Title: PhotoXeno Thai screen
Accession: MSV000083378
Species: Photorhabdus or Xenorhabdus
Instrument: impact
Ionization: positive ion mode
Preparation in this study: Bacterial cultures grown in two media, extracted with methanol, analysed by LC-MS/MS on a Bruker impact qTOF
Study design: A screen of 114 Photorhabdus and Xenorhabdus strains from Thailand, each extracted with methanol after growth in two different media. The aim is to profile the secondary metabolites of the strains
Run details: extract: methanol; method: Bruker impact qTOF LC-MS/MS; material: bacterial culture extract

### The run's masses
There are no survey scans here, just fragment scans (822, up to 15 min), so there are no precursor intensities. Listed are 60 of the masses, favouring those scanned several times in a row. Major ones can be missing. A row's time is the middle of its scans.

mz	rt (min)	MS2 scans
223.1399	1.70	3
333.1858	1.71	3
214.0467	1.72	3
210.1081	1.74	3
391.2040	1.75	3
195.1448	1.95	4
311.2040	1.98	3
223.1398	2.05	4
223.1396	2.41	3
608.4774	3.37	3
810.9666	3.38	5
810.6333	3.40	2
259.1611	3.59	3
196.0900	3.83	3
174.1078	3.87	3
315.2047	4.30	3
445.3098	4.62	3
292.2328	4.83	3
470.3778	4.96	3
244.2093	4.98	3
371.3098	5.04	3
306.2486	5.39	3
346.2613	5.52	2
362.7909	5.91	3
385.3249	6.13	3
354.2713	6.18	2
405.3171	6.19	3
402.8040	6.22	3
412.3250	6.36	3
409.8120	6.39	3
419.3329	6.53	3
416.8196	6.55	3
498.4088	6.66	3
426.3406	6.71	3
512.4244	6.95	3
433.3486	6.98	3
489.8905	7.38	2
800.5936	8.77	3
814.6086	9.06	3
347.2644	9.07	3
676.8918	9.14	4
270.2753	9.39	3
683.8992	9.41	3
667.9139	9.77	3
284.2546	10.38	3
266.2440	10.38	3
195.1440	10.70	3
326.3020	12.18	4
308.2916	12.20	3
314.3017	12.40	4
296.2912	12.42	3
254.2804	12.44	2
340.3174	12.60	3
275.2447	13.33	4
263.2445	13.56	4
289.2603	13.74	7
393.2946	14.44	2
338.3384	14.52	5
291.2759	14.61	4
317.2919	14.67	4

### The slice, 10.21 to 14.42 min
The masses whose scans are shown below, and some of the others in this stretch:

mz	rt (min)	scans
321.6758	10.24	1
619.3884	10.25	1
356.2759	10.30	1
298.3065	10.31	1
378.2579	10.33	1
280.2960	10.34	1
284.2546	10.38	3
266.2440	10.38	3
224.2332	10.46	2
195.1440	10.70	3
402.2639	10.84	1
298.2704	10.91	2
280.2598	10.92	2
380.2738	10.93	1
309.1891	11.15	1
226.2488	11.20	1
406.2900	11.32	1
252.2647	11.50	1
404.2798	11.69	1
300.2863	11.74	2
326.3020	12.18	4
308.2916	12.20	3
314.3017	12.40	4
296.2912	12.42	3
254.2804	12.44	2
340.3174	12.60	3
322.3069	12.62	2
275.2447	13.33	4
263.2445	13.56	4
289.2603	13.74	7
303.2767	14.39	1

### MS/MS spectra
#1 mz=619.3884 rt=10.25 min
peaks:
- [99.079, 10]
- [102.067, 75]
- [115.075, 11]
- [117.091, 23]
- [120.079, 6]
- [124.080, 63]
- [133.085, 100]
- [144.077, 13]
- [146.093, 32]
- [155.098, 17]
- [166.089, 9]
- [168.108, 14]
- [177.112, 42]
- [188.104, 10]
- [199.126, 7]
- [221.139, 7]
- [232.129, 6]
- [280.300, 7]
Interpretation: Tentative composition C28H59O14+. Confidence 0.56.
Peak assignments: 99.079 C6H11O+; 115.075 C6H11O2+; 117.091 C6H13O2+; 133.085 C6H13O3+; 177.112 C8H17O4+; 221.139 C10H21O5+

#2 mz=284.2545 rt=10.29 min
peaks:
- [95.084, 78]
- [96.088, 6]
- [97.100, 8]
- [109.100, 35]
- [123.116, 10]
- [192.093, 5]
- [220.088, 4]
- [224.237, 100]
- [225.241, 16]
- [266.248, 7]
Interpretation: Tentative composition C17H34NO2+. A better scan would help confirm this. Confidence 0.72.
Peak assignments: 95.084 C7H11+ (loss of C10H23NO2); 97.100 C7H13+ (loss of C10H21NO2); 109.100 C8H13+ (loss of C9H21NO2); 123.116 C9H15+ (loss of C8H19NO2); 224.237 C15H30N+ (loss of C2H4O2); 266.248 C17H32NO+ (loss of H2O)

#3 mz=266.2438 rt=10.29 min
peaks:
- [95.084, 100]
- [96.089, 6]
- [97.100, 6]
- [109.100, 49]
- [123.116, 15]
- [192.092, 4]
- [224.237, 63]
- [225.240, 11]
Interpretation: By mass alone: 97.100 C7H13+. Tentative formulas, best first: C17H32NO+, score 0.29. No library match.

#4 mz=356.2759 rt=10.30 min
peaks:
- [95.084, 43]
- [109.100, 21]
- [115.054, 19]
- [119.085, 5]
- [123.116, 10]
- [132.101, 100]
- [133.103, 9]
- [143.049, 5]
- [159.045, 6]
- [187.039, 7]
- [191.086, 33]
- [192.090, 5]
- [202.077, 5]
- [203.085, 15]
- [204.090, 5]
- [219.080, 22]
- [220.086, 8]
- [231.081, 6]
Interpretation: Ion C20H38NO4+, likely [M+H]+ of C20H37NO4; structure open. Confidence 0.88. Likely class: Carboxylic acids and derivatives. A better scan would help confirm this.
Peak assignments: 95.084 C7H11+; 109.100 C8H13+; 115.054 C9H7+; 119.085 C9H11+; 123.116 C9H15+; 132.101 C6H14NO2+; 143.049 C10H7O+

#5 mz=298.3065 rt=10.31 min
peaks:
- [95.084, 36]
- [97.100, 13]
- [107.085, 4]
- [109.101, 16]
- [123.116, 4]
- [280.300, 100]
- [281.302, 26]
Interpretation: Tentative composition C19H40NO+. A better scan would help confirm this. Confidence 0.77.
Peak assignments: 95.084 C7H11+; 97.100 C7H13+; 107.085 C8H11+; 109.101 C8H13+; 123.116 C9H15+; 280.300 C19H38N+ (loss of H2O)

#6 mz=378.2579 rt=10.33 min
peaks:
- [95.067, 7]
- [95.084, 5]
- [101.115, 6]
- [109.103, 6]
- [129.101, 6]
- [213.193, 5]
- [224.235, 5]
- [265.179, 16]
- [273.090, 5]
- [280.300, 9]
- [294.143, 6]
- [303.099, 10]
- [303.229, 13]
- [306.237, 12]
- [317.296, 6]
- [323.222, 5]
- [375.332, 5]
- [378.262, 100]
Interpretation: Elutes with scan 4, and together they fit one molecule, C20H37NO4, as [M+H]+ there and [M+Na]+ here. That would make the ion C20H37NNaO4+.

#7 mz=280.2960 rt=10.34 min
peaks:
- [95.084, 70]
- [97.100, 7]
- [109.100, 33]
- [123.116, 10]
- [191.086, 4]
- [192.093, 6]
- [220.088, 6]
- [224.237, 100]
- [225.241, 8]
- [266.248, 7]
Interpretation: Ion C19H38N+, likely [M+H]+ of C19H37N; structure open. A better scan would help confirm this. Confidence 0.74.
Peak assignments: 95.084 C7H11+ (loss of C12H27N); 97.100 C7H13+ (loss of C12H25N); 109.100 C8H13+ (loss of C11H25N); 123.116 C9H15+ (loss of C10H23N); 224.237 C15H30N+ (loss of C4H8)

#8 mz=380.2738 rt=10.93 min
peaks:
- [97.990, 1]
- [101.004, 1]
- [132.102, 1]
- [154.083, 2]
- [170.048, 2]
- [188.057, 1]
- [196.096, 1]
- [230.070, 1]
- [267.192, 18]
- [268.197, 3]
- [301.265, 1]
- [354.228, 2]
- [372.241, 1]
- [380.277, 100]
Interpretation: Ion C20H39NNaO4+, likely [M+Na]+ of C20H39NO4; structure open. This ion alone may not settle the call. Confidence 0.90.
Peak assignments: 132.102 C6H14NO2+; 154.083 C6H13NNaO2+; 380.277 C20H39NNaO4+ precursor

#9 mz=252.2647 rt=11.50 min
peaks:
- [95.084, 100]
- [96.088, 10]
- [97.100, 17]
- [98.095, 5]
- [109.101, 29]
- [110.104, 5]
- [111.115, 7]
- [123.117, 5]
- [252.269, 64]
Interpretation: Composition C17H34N+; not identified further. Possibly formed in the source. Confidence 0.91.
Peak assignments: 95.084 C7H11+ (loss of C10H23N); 97.100 C7H13+ (loss of C10H21N); 98.095 C6H12N+ (loss of C11H22); 109.101 C8H13+ (loss of C9H21N); 111.115 C8H15+ (loss of C9H19N); 123.117 C9H15+ (loss of C8H19N); 252.269 C17H34N+ precursor

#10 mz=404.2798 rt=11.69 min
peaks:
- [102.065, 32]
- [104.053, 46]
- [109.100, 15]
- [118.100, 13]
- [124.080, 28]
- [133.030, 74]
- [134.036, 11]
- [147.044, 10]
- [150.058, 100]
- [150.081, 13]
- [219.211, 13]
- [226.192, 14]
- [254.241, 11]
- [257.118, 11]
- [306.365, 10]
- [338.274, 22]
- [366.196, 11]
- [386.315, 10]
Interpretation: Composition C21H42NO4S+; not identified further. Confidence 0.99. Likely class: Carboxylic acids and derivatives.
Peak assignments: 104.053 C4H10NS+; 109.100 C8H13+; 133.030 C5H9O2S+; 147.044 C9H7O2+; 150.058 C5H12NO2S+; 219.211 C16H27+

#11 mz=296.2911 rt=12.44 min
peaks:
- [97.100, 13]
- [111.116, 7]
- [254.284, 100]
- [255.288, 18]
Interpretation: Formula C19H37NO ([M+H]+), rings plus double bonds: 2. No structure assigned.
Peak assignments: 97.100 C7H13+ (loss of C12H25NO); 111.116 C8H15+ (loss of C11H23NO); 254.284 C17H36N+ (loss of C2H2O)

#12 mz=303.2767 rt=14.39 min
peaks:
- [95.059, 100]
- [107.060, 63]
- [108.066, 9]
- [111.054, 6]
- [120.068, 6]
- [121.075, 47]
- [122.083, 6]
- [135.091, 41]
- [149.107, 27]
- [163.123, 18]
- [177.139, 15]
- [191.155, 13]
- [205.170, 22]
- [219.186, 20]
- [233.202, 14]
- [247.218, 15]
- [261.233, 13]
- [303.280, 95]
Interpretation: Precursor loses C3H6 to 261.233. Tentative formulas, best first: C20H35N2+, score 0.40. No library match.

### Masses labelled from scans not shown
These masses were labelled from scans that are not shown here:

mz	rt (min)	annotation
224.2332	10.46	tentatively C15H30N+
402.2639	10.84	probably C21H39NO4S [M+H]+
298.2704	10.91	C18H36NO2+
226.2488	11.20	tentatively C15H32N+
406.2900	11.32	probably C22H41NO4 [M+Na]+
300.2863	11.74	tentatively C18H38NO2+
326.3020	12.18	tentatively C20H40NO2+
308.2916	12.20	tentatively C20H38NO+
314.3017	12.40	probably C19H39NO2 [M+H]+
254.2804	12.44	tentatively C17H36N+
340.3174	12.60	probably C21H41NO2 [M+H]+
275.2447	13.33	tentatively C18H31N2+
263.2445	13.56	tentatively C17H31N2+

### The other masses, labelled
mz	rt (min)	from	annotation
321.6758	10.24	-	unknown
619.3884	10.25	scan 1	tentatively C28H59O14+
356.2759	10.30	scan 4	probably C20H37NO4 [M+H]+
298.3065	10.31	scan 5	tentatively C19H40NO+
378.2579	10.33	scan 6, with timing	probably [M+Na]+ of the molecule that gives 356.2759 (C20H37NO4)
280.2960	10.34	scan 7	probably C19H37N [M+H]+
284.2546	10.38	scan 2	tentatively C17H34NO2+
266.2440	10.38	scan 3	unknown
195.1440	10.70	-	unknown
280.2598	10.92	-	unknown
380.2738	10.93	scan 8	probably C20H39NO4 [M+Na]+
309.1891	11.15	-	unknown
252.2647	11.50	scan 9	probably C17H34N+
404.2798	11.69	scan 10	C21H42NO4S+
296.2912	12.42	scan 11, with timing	probably [M+H-H2O]+ of the molecule that gives 314.3017 (C19H39NO2)
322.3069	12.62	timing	probably [M+H-H2O]+ of the molecule that gives 340.3174 (C21H41NO2)
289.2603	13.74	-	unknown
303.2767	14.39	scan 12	unknown

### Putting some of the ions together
- At 10.30 min, 2 masses probably come from one molecule, C20H37NO4: 356.2759 [M+H]+ and 378.2579 [M+Na]+.
- At 12.40 min, 2 masses probably come from one molecule, C19H39NO2: 314.3017 [M+H]+ and 296.2912 [M+H-H2O]+.
- At 12.60 min, 2 masses probably come from one molecule, C21H41NO2: 340.3174 [M+H]+ and 322.3069 [M+H-H2O]+.